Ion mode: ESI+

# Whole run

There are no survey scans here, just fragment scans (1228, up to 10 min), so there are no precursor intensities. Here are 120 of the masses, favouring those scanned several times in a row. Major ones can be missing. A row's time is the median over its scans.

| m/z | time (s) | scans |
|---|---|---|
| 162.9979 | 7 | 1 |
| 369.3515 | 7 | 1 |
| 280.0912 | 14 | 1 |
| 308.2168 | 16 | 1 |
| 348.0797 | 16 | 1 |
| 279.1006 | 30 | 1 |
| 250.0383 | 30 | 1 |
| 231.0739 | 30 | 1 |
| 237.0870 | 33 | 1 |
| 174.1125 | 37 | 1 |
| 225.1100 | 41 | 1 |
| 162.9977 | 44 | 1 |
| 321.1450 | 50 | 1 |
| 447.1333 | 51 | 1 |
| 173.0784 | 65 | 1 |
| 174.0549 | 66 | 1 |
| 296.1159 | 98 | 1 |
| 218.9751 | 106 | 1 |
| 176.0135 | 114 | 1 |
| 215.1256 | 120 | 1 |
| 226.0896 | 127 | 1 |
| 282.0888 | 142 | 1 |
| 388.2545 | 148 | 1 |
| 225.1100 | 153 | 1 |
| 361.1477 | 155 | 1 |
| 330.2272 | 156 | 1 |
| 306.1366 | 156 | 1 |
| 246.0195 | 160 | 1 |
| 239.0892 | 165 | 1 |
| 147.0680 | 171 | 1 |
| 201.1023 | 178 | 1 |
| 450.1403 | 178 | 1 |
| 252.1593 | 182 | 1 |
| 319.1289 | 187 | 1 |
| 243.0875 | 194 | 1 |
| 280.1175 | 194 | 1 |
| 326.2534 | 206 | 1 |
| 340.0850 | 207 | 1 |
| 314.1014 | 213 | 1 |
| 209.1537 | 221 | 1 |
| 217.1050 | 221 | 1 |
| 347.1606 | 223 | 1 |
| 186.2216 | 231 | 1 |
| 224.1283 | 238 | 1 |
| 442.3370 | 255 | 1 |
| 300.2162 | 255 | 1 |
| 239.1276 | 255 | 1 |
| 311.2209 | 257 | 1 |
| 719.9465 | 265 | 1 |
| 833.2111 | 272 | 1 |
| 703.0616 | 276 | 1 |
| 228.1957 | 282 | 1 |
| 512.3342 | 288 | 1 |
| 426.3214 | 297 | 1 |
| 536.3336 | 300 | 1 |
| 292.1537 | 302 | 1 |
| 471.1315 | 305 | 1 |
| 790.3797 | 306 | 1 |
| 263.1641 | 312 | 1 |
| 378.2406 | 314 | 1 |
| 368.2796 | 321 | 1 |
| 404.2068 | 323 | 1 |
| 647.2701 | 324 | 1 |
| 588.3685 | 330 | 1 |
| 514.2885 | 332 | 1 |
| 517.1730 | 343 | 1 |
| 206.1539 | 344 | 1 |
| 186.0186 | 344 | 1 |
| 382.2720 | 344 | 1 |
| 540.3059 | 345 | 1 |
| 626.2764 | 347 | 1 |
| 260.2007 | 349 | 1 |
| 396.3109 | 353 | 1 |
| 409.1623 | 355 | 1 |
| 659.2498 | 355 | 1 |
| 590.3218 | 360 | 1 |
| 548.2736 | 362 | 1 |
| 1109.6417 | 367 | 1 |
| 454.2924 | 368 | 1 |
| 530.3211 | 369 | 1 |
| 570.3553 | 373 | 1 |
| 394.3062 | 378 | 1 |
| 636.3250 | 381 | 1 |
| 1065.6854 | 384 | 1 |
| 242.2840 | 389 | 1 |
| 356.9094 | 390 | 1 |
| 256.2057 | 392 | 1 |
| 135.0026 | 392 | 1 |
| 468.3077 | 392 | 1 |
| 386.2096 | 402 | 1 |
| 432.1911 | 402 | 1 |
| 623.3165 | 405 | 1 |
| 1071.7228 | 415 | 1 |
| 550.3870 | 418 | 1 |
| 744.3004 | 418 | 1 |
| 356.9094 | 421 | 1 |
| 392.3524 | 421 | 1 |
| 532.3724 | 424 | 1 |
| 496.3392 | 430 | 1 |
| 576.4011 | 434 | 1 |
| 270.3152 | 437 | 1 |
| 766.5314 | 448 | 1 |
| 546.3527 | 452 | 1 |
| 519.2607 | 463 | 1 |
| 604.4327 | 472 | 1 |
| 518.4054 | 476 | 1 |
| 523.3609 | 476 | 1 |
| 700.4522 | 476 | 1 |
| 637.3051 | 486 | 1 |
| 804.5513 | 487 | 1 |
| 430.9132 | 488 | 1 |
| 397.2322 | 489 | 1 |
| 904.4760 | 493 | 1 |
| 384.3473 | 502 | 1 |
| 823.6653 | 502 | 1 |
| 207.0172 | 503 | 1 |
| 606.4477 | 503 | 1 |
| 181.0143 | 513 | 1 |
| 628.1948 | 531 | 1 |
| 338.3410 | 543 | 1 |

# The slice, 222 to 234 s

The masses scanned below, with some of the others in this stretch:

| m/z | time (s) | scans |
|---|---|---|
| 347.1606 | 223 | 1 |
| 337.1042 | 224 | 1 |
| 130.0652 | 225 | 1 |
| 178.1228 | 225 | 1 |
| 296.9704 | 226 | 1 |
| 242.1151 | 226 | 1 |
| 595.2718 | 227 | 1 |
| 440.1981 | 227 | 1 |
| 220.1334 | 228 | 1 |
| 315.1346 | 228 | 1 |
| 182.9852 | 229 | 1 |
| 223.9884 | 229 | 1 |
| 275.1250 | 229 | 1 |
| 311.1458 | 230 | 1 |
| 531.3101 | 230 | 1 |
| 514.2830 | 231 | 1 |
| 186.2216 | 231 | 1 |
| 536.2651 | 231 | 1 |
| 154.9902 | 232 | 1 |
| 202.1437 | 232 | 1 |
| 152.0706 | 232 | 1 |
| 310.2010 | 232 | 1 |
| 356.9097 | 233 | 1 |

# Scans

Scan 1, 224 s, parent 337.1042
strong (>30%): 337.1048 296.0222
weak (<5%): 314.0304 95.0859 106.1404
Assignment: Tentative composition C18H18NaO5+. This scan alone may not settle the call.

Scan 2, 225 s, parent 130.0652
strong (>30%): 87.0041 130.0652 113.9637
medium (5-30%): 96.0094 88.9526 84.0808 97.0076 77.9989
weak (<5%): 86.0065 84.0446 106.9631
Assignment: Tentative composition C9H8N+. Possibly formed in the source. Some main peaks are unassigned, so the spectrum may be mixed.

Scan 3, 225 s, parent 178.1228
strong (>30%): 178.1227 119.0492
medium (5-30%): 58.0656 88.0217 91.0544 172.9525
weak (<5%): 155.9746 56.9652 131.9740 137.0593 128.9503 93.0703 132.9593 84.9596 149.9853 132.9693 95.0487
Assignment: Ion C11H16NO+, likely [M]+ of C11H16NO; structure open. This scan alone may not settle the call. Confidence 0.82.
Candidates for C11H16NO [M]+, with the chance of each:
- (2-formylphenyl)methyl-trimethylazanium, C[N+](C)(C)Cc1ccccc1C=O, p=0.31
- trimethyl(phenacyl)azanium, C[N+](C)(C)CC(=O)c1ccccc1, p=0.12
- (3-formylphenyl)methyl-trimethylazanium, C[N+](C)(C)Cc1cccc(C=O)c1, p=0.11
- (4-formylphenyl)methyl-trimethylazanium, C[N+](C)(C)Cc1ccc(C=O)cc1, p=0.09
- other, p=0.37
Annotated peaks:
- 178.1227 C11H16NO+ precursor
- 119.0492 C8H7O+ (C3H9N lost)
- 91.0544 C7H7+ (C4H9NO lost)
- 58.0656 C3H8N+ (C8H8O lost)

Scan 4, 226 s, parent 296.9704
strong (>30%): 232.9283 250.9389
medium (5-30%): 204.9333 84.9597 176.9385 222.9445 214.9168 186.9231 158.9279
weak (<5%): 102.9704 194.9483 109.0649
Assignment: Likely inorganic or metal-containing ion. Confidence 0.80.

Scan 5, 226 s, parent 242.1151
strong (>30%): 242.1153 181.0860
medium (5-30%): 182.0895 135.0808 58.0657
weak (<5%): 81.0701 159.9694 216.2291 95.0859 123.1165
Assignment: Tentative composition C13H17NNaO2+. Another ion of the same compound would help confirm this. Confidence 0.72.
Annotated peaks:
- 242.1153 C13H17NNaO2+ precursor
- 181.0860 C11H12NNa+•
- 135.0808 C9H11O+ (C4H6NNaO lost)
- 123.1165 C9H15+ (C4H2NNaO2 lost)
- 95.0859 C7H11+ (C6H6NNaO2 lost)
- 81.0701 C6H9+ (C7H8NNaO2 lost)
- 58.0657 C3H8N+ (C10H9NaO2 lost)

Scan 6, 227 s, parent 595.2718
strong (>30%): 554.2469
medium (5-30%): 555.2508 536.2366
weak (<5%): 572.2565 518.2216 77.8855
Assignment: Tentative composition C26H47N2O9S2+. Another ion of the same compound would help confirm this. Confidence 0.84.
Annotated peaks:
- 554.2469 C24H44NO9S2+ (C2H3N lost)
- 536.2366 C24H42NO8S2+ (C2H5NO lost)

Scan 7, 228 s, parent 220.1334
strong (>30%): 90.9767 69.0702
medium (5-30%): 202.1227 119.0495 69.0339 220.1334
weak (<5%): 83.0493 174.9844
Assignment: Ion C13H18NO2+, likely [M+H]+ of C13H17NO2; structure open. Some main peaks are unassigned, so the spectrum may be mixed.

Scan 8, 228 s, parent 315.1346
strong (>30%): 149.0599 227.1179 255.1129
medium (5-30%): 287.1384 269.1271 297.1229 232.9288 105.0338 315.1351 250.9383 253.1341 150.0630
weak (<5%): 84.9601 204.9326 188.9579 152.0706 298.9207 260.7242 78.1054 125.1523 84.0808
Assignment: Ion C17H19N2O4+, likely [M+H]+ of C17H18N2O4; structure open. Confidence 0.84.
Candidates for C17H18N2O4 [M+H]+, with the chance of each:
- C=CC1=C(C)C(=O)NC1=Cc1[nH]c(C=O)c(CCC(=O)O)c1C, p=0.20
- C=CC1=C(C)C(=Cc2[nH]c(C=O)c(CCC(=O)O)c2C)NC1=O, p=0.09
- other, p=0.71
Annotated peaks:
- 315.1351 C17H19N2O4+ precursor
- 297.1229 C17H17N2O3+ (H2O lost)
- 287.1384 C16H19N2O3+ (CO lost)
- 255.1129 C15H15N2O2+ (C2H4O2 lost)
- 253.1341 C16H17N2O+ (CH2O3 lost)
- 227.1179 C14H15N2O+ (C3H4O3 lost)
- 149.0599 C9H9O2+ (C8H10N2O2 lost)
- 105.0338 C7H5O+

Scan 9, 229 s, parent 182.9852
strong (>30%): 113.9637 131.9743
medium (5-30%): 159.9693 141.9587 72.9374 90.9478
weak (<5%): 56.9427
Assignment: Likely inorganic or metal-containing ion. Confidence 0.80.

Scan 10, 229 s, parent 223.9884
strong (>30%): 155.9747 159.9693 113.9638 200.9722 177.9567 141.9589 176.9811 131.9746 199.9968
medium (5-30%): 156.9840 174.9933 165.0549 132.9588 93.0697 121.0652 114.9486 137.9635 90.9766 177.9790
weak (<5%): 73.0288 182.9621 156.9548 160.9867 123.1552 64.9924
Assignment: Likely inorganic or metal-containing ion. Confidence 0.80.

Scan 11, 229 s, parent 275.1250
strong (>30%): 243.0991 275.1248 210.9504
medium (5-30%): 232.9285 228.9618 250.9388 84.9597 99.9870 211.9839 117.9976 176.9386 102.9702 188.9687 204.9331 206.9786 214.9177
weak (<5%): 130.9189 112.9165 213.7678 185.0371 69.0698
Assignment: Tentative composition C14H20NaO4+.

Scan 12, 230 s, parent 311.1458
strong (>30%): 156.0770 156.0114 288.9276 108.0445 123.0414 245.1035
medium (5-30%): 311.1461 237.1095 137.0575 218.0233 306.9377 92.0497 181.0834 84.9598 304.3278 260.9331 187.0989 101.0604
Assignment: Tentative composition C14H24NaO6+. This spectrum alone may not be enough to confirm it.

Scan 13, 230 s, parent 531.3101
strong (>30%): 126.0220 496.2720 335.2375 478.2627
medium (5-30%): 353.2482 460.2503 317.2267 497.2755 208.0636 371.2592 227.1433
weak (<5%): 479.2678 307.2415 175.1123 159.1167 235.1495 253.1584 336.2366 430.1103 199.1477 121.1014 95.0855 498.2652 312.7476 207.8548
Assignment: Tentative composition C26H47N2O7S+. Confidence 0.67.
Candidates for C26H43NO7S [M+NH4]+, with the chance of each:
- CC(CCC(=O)NCCS(=O)(=O)O)C1CCC2C3C(=O)C(O)C4CC(O)CCC4(C)C3CCC12C (in silico), p=0.14
- other, p=0.86
Annotated peaks:
- 496.2720 C26H42NO6S+ (H2O + NH3 lost)
- 478.2627 C26H40NO5S+ (2 H2O + NH3 lost)
- 460.2503 C26H38NO4S+
- 371.2592 C24H35O3+
- 227.1433 C16H19O+
- 208.0636 C7H14NO4S+
- 126.0220 C2H8NO3S+

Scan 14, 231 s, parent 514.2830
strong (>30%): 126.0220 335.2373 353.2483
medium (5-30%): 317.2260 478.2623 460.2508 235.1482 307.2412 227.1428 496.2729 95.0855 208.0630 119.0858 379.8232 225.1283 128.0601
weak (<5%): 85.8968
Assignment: Tentatively 7-oxo-taurodeoxycholate, CC(CCC(=O)NCCS(=O)(=O)O)C1CCC2C3C(=O)CC4CC(O)CCC4(C)C3CC(O)C12C (C26H43NO7S, [M+H]+). Confidence 0.51.
Candidates for C26H43NO7S [M+H]+, with the chance of each:
- 7-oxo-taurodeoxycholate, CC(CCC(=O)NCCS(=O)(=O)O)C1CCC2C3C(=O)CC4CC(O)CCC4(C)C3CC(O)C12C, p=0.51
- other, p=0.49
Annotated peaks:
- 496.2729 C26H42NO6S+ (H2O lost)
- 478.2623 C26H40NO5S+ (2 H2O lost)
- 460.2508 C26H38NO4S+ (3 H2O lost)
- 353.2483 C24H33O2+
- 335.2373 C24H31O+
- 317.2260 C24H29+
- 307.2412 C23H31+
- 235.1482 C18H19+
- 227.1428 C16H19O+
- 225.1283 C16H17O+
- 208.0630 C7H14NO4S+
- 126.0220 C2H8NO3S+
- 119.0858 C9H11+
- 95.0855 C7H11+

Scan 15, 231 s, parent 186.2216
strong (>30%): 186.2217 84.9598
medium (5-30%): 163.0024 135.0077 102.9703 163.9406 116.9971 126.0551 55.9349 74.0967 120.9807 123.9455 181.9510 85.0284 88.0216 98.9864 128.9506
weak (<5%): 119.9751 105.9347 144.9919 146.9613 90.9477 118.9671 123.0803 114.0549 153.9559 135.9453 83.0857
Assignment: Tentative composition C12H28N+. This spectrum alone may not be enough to confirm it.

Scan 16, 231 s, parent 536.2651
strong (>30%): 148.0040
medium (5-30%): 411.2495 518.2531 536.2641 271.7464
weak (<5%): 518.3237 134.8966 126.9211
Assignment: Comes out with scan 14, and the two masses fit one molecule, C26H43NO7S, as [M+H]+ there and [M+Na]+ here. From this scan alone: Tentatively CC(CCC(=O)NCCS(=O)(=O)O)C1CCC2C3C(O)CC4CC(O)CCC4(C)C3CC(=O)C12C or a related isomer (C26H43NO7S, [M+Na]+). Confidence 0.63. Class: Steroids and steroid derivatives.
Annotated peaks:
- 536.2641 C26H43NNaO7S+ precursor
- 518.2531 C26H41NNaO6S+ (H2O lost)
- 411.2495 C24H36NaO4+ (C2H7NO3S lost)

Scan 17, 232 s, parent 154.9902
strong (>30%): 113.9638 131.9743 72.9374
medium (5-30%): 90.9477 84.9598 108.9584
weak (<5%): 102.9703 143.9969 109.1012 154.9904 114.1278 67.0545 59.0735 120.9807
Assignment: Likely inorganic or metal-containing ion. Confidence 0.80.

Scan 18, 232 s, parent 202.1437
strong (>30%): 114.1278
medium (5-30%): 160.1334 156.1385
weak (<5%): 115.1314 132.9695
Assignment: [M+H]+ of C10H19NO3, probably N-Acetylaminooctanoic acid, CCCCCCC(NC(C)=O)C(=O)O. Confidence 0.73. Class: Carboxylic acids and derivatives.
Candidates for C10H19NO3 [M+H]+, with the chance of each:
- N-Acetylaminooctanoic acid, CCCCCCC(NC(C)=O)C(=O)O, p=0.73
- other, p=0.27
Annotated peaks:
- 160.1334 C8H18NO2+ (C2H2O lost)
- 156.1385 C9H18NO+ (CH2O2 lost)
- 114.1278 C7H16N+ (C3H4O3 lost)

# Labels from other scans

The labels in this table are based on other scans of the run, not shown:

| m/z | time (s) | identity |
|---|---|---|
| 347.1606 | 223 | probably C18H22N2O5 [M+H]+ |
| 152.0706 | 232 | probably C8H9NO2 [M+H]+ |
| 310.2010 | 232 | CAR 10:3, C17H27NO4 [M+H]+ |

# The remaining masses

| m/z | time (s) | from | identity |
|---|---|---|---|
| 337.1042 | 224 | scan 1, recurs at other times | tentatively C18H18NaO5+ (perhaps background, or a peak's tail) |
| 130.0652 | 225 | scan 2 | tentatively C9H8N+ (the spectrum may be mixed) |
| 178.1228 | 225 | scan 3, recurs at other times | probably C11H16NO [M]+ (perhaps background, or a peak's tail) |
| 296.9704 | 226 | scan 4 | probably an inorganic or metal-containing ion |
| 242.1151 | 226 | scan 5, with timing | probably [M+Na]+ of the molecule that gives 220.1334 (C13H17NO2) |
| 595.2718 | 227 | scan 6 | tentatively C26H47N2O9S2+ |
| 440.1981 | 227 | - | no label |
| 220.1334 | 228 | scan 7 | probably C13H17NO2 [M+H]+ (the spectrum may be mixed) |
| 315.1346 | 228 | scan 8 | probably C17H18N2O4 [M+H]+ |
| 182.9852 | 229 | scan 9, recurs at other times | probably an inorganic or metal-containing ion (perhaps background, or a peak's tail) |
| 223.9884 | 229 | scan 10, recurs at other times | probably an inorganic or metal-containing ion (perhaps background, or a peak's tail) |
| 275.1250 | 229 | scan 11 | tentatively C14H20NaO4+ |
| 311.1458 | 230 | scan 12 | tentatively C14H24NaO6+ |
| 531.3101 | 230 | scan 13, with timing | probably [M+NH4]+ of the molecule that gives 514.2830 (tentatively 7-oxo-taurodeoxycholate) |
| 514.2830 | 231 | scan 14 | tentatively 7-oxo-taurodeoxycholate, C26H43NO7S [M+H]+ |
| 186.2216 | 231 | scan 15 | tentatively C12H28N+ |
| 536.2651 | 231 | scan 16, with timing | tentatively CC(CCC(=O)NCCS(=O)(=O)O)C1CCC2C3C(O)CC4CC(O)CCC4(C)C3CC(=O)C12C or an isomer, C26H43NO7S [M+Na]+, though it may just be [M+Na]+ of the molecule that gives 514.2830 (tentatively 7-oxo-taurodeoxycholate) |
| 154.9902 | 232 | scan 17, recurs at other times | probably an inorganic or metal-containing ion (perhaps background, or a peak's tail) |
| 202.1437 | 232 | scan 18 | likely N-Acetylaminooctanoic acid, C10H19NO3 [M+H]+ |
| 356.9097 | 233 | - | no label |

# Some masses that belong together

- At 228 s, 2 masses probably come from one molecule, C13H17NO2: 220.1334 [M+H]+ and 242.1151 [M+Na]+.
- At 231 s, 2 masses probably come from one molecule, tentatively 7-oxo-taurodeoxycholate (C26H43NO7S): 514.2830 [M+H]+ and 531.3101 [M+NH4]+.